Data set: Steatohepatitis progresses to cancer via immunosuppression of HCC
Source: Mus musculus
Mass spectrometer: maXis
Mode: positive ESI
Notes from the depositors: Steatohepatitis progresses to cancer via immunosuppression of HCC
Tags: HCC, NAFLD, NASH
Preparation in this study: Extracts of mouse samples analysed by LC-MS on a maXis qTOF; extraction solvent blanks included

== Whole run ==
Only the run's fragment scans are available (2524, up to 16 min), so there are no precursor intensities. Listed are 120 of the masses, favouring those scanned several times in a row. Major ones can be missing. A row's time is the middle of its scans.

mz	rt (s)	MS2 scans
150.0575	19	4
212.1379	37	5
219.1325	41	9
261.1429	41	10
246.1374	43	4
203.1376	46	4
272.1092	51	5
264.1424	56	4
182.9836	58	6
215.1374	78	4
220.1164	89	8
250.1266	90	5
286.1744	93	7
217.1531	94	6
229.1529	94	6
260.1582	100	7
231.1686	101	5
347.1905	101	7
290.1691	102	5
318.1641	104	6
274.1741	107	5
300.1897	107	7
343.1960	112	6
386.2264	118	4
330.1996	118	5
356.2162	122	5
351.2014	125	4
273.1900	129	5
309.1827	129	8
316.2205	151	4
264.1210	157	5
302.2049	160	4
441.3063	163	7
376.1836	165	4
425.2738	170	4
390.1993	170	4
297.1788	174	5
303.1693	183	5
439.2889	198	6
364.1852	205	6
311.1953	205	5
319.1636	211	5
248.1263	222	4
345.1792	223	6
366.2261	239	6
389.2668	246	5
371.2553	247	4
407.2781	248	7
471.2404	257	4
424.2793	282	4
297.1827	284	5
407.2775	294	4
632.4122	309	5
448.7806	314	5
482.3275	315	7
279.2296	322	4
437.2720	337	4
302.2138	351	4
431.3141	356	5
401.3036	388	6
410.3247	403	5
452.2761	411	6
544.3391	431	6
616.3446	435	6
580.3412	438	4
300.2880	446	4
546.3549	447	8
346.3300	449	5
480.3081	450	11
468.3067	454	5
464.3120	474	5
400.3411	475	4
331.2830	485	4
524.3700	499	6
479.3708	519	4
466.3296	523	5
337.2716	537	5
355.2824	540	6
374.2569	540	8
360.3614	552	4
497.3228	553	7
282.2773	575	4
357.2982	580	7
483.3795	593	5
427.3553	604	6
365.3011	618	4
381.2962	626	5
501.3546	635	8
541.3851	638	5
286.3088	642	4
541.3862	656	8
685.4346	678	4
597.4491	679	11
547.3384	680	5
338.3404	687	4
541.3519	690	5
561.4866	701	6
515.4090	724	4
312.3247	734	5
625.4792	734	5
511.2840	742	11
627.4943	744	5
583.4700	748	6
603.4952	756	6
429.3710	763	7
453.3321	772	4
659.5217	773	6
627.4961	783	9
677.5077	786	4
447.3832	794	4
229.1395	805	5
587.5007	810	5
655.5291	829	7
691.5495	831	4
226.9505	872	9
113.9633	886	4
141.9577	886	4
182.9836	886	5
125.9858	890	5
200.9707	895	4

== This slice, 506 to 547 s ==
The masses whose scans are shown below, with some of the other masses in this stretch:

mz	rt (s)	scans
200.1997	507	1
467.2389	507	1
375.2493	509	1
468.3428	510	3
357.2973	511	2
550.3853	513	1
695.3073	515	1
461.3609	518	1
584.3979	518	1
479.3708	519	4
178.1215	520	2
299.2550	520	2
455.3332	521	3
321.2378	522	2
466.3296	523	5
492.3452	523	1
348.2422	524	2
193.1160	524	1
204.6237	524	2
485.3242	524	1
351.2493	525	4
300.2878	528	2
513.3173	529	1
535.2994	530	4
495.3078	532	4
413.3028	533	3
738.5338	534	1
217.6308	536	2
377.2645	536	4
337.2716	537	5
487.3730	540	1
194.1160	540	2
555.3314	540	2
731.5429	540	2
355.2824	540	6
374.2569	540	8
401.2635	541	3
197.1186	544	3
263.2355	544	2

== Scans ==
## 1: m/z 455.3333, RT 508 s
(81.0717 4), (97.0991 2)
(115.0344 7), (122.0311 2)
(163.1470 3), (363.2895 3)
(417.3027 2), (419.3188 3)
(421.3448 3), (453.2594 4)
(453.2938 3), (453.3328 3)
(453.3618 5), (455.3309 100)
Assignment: Precursor loses H2S to 421.3448. Fragments with one fitting formula: 163.1470 C12H19+. Formula: undetermined. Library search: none.

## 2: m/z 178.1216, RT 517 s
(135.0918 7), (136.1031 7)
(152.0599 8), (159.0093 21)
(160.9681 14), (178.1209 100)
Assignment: Ion formula probably C11H16NO+. This scan alone may not settle the call.

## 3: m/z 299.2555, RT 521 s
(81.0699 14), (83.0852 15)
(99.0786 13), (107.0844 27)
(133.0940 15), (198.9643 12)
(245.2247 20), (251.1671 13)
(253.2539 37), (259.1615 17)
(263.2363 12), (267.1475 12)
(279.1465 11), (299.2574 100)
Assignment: Ion formula probably C18H35O3+.

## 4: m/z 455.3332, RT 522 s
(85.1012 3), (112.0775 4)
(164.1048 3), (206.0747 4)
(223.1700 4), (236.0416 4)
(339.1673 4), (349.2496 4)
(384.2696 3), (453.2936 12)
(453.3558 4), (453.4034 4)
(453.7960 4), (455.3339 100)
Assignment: Fragments with one fitting formula: 85.1012 C6H13+. Formula: undetermined. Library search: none.

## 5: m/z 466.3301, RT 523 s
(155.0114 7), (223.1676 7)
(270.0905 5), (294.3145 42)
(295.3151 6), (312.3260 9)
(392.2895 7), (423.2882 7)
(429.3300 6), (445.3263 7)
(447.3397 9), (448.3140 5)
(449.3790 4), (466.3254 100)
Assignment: Ion formula probably C23H49NO6P+. Confidence 0.57. Class: Glycerophospholipids.
Assigned peaks: 223.1676 = C14H23O2+; 294.3145 = C20H40N+; 312.3260 = C20H42NO+; 392.2895 = C20H43NO4P+ (C3H6O2 lost); 448.3140 = C23H47NO5P+ (H2O lost); 466.3254 = precursor

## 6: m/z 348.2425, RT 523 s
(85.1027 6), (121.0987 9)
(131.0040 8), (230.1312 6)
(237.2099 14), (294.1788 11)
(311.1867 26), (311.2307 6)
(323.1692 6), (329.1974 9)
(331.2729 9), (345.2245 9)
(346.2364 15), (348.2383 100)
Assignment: Formula: undetermined. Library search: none.

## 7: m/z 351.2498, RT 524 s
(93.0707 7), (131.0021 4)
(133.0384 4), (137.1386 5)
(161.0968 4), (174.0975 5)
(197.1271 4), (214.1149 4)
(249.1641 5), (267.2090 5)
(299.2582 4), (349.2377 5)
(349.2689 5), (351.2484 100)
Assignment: Composition C19H36NaO4+; not identified further. This ion alone may not settle the call.

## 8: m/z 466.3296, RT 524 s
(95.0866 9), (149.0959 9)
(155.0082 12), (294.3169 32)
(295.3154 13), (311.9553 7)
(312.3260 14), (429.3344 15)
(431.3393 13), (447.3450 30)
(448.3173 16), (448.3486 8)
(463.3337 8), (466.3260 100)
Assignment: Composition C23H49NO6P+; not identified further. This scan alone may not settle the call.

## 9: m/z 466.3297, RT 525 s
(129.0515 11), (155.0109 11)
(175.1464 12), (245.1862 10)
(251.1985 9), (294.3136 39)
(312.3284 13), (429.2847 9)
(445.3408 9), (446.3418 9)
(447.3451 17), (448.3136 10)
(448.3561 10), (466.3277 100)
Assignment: Composition C23H49NO6P+; not identified further. This scan alone may not settle the call.

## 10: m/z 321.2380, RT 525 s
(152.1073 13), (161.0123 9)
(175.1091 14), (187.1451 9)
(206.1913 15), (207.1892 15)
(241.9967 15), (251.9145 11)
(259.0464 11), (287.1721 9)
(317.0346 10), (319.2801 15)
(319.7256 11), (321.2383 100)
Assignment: Composition C18H34NaO3+; not identified further. This ion alone may not settle the call.

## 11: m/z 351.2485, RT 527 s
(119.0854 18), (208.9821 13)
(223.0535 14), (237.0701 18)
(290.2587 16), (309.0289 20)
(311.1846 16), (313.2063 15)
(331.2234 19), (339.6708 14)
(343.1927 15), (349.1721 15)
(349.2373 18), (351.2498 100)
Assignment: Composition C19H36NaO4+; not identified further. This ion alone may not settle the call.

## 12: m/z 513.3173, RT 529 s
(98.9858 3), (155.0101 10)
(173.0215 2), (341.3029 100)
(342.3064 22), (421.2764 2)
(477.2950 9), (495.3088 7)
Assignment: Probably LPG 18:0, C24H49O9P, as [M+H]+. Confidence 0.76.
Assigned peaks: 155.0101 = C3H8O5P+; 341.3029 = C21H41O3+; 477.2950 = C24H46O7P+ (2 H2O lost); 495.3088 = C24H48O8P+ (H2O lost)

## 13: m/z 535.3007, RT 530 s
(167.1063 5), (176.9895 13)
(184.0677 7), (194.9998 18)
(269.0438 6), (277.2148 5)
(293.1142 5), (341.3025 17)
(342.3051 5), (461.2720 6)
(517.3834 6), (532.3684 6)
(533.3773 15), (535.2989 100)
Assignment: Comes out with scan 12, and together they fit one molecule, C24H49O9P, as [M+H]+ there and [M+Na]+ here. The ion is then C24H49NaO9P+.

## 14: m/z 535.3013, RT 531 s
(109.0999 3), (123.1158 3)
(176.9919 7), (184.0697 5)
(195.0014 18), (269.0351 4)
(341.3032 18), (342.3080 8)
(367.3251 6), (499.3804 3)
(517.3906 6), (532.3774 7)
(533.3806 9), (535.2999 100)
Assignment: Comes out with scan 12, and the two masses fit one molecule, C24H49O9P, as [M+H]+ there and [M+Na]+ here. So this ion is probably C24H49NaO9P+.

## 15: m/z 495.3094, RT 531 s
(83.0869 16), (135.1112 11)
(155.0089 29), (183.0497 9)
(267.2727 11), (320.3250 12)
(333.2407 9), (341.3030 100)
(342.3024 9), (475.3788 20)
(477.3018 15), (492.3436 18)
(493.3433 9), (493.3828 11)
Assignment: Ion formula probably C24H48O8P+. This scan alone may not settle the call. Confidence 0.70.
Assigned peaks: 155.0089 = C3H8O5P+; 333.2407 = C21H33O3+; 341.3030 = C21H41O3+

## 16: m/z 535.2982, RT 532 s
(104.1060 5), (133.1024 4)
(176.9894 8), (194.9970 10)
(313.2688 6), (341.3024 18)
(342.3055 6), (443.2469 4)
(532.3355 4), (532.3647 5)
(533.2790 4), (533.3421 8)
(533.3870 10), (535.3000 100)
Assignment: Appears at about the same time as scan 12, and the two masses fit one molecule, C24H49O9P, as [M+H]+ there and [M+Na]+ here. That would make the ion C24H49NaO9P+.

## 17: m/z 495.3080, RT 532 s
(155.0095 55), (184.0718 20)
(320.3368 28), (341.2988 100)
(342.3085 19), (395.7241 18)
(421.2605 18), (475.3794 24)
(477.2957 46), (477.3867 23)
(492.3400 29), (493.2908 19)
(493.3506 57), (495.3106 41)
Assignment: Ion formula probably C24H48O8P+. This scan alone may not settle the call.

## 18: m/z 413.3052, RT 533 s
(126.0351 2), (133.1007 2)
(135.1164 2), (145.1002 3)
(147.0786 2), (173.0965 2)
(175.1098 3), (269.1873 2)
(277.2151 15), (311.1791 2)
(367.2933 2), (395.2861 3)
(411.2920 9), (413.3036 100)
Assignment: Composition C27H41O3+; not identified further. This scan alone may not settle the call. Confidence 0.93.
Chance of each structure for C27H40O3 [M+H]+: Calcipotriol, C=C1C(=CC=C2CCCC3(C)C2CCC3C(C)C=CC(O)C2CC2)CC(O)CC1O (34%); CC(C=CC1CC1C)C1CCC2C1(C)CCC1C23C=CC2(CC(O)CCC12C)OO3 (3%); CC(C)C(O)CCC(C)C1CCC2C3C=CC4=CC(=O)C5OC5C4(C)C3CCC12C (3%); something else (60%)
Assigned peaks: 133.1007 = C10H13+; 135.1164 = C10H15+; 145.1002 = C11H13+; 147.0786 = C10H11O+; 173.0965 = C12H13O+; 175.1098 = C12H15O+; 269.1873 = C19H25O+; 277.2151 = C18H29O2+; 413.3036 = precursor

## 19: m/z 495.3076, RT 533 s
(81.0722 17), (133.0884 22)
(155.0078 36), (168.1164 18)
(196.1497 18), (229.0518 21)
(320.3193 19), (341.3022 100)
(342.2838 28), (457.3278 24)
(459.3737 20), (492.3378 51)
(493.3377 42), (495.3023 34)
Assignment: Ion formula probably C24H48O8P+. This scan alone may not settle the call. Much of the strong signal is not assigned to this ion.

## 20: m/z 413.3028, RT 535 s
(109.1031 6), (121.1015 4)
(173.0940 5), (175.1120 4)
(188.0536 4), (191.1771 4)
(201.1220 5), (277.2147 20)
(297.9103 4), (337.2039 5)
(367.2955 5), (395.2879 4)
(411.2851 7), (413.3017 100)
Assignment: Composition C27H41O3+; not identified further.

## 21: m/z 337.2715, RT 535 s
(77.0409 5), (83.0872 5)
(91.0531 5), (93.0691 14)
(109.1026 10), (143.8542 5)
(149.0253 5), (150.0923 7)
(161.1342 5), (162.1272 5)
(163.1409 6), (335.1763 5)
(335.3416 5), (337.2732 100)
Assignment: Ion formula probably C21H37O3+.

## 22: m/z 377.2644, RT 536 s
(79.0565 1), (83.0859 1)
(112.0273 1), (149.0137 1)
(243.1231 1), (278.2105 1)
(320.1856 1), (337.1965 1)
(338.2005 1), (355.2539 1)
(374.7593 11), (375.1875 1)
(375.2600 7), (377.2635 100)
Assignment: Fragments with one fitting formula: 83.0859 C6H11+. Formula: undetermined. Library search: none.

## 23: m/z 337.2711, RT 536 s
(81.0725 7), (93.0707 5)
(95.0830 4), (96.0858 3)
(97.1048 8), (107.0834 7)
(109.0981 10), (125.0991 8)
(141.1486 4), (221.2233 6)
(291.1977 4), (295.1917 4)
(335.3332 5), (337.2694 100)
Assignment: Ion formula probably C21H37O3+. This scan alone may not settle the call.

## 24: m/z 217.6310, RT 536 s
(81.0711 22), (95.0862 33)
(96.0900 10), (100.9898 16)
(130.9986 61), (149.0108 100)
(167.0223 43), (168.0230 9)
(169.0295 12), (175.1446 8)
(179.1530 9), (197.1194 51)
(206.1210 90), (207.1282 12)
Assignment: Formula: undetermined. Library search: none.

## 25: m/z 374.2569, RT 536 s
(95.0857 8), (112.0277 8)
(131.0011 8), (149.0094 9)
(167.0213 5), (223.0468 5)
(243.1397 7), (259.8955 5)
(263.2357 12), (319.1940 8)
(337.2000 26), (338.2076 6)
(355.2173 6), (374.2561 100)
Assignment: Fragments with one fitting formula: 95.0857 C7H11+. Formula: undetermined. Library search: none.

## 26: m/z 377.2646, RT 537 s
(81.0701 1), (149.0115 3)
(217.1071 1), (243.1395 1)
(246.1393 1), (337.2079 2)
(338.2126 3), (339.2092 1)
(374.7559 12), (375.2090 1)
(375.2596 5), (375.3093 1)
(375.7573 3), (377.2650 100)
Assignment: Ion formula probably C21H38NaO4+. The call may need more than this one scan.

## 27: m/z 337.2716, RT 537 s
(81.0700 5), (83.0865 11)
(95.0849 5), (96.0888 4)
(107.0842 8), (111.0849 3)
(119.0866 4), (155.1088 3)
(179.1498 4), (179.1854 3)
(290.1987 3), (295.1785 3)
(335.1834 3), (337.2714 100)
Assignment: Ion formula probably C21H37O3+.

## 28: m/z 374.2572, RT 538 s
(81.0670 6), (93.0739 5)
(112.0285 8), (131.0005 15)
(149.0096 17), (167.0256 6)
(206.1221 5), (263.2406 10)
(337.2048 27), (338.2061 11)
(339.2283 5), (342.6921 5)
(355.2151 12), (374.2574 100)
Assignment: Formula: undetermined. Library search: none.

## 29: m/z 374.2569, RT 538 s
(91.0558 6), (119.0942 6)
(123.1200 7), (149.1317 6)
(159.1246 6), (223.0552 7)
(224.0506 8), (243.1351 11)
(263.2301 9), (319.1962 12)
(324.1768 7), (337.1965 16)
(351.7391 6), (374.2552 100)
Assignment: Fragments with one fitting formula: 149.1317 C11H17+. Formula: undetermined. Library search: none.

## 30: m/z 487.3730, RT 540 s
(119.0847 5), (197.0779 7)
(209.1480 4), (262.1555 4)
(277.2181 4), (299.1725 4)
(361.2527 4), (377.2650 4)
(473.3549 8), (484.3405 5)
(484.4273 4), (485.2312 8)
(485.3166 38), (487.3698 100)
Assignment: Fragments with one fitting formula: 119.0847 C9H11+. Formula: undetermined. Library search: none.

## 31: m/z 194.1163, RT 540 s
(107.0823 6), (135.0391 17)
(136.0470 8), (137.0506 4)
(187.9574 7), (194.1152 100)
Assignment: Ion formula probably C11H16NO2+.

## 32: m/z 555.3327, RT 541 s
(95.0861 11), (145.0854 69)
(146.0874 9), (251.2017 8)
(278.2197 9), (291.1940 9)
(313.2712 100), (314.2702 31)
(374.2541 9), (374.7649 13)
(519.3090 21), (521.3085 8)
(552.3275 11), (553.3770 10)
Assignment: Precursor loses 2 H2O to 519.3090. Fragments with one fitting formula: 95.0861 C7H11+. Formula: undetermined. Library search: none.

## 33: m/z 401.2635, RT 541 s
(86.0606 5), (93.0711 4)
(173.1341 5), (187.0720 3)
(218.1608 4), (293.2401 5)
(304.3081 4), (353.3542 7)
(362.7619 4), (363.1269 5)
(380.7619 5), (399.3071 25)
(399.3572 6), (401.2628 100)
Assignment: Ion formula probably C23H38NaO4+. This scan alone may not settle the call.

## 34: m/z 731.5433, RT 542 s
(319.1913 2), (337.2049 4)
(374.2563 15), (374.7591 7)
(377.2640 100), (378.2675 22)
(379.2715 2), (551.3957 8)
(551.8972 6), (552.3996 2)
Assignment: Ion formula probably C42H76NaO8+. This scan alone may not settle the call. Confidence 0.87.

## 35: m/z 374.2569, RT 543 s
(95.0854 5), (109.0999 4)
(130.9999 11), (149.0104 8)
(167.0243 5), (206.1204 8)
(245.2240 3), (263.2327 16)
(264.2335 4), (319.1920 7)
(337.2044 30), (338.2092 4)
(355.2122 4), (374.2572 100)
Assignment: Fragments with one fitting formula: 95.0854 C7H11+. Formula: undetermined. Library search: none.

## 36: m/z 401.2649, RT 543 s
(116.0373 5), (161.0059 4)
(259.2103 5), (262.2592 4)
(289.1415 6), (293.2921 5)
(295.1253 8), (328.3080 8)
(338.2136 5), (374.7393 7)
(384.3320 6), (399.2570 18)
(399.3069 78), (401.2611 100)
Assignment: Ion formula probably C23H38NaO4+. This scan alone may not settle the call.

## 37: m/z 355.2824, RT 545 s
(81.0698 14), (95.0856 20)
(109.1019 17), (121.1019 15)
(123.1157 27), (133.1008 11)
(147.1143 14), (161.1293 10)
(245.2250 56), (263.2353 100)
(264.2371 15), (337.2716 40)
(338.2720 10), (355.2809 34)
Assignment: [M+H]+ of MG 18:2, C21H38O4; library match, given at the level the spectrum supports. Double-bond position and branching are not determined. Class: monoacylglycerol.
Assigned peaks: 81.0698 = C6H9+; 95.0856 = C7H11+; 123.1157 = C9H15+; 133.1008 = C10H13+; 245.2250 = C18H29+; 263.2353 = C18H31O+ (C3H8O3 lost); 337.2716 = C21H37O3+ (H2O lost); 355.2809 = precursor

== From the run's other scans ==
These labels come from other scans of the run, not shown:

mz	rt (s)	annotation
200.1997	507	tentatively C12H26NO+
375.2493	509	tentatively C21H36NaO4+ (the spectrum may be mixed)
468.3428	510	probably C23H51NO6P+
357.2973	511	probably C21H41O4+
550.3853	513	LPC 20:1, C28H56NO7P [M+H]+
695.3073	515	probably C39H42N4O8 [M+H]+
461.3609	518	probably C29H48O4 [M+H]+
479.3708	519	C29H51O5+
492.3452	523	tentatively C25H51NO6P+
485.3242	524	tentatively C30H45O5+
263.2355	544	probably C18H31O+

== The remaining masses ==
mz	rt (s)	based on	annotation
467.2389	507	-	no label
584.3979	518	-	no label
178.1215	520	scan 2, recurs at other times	tentatively C11H16NO+ (perhaps background, or a peak's tail)
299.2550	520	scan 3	tentatively C18H35O3+
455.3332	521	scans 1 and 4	no label
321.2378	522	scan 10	probably C18H34NaO3+
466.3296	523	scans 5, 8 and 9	tentatively C23H49NO6P+
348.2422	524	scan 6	no label
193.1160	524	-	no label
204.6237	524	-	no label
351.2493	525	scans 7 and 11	probably C19H36NaO4+
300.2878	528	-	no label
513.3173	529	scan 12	likely LPG 18:0, C24H49O9P [M+H]+
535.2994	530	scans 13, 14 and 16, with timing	probably [M+Na]+ of the molecule that gives 513.3173 (likely LPG 18:0)
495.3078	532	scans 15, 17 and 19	tentatively C24H48O8P+
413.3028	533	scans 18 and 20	probably C27H41O3+
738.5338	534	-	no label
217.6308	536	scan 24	no label
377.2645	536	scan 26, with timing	probably [M+Na]+ of the molecule that gives 355.2824 (putatively MG 18:2)
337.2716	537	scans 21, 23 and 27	tentatively C21H37O3+
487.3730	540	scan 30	no label
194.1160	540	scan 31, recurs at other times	tentatively C11H16NO2+ (perhaps background, or a peak's tail)
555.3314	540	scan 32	no label
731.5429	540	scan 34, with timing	probably [2M+Na]+ of the molecule that gives 355.2824 (putatively MG 18:2)
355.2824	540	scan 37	putatively MG 18:2, C21H38O4 [M+H]+
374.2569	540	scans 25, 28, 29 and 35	no label
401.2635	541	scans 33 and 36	tentatively C23H38NaO4+
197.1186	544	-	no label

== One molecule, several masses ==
- At 529 s, 2 masses probably come from one molecule, likely LPG 18:0 (C24H49O9P): 513.3173 [M+H]+ and 535.2994 [M+Na]+.
- At 540 s, 3 masses probably come from one molecule, putatively MG 18:2 (C21H38O4): 355.2824 [M+H]+, 377.2645 [M+Na]+ and 731.5429 [2M+Na]+.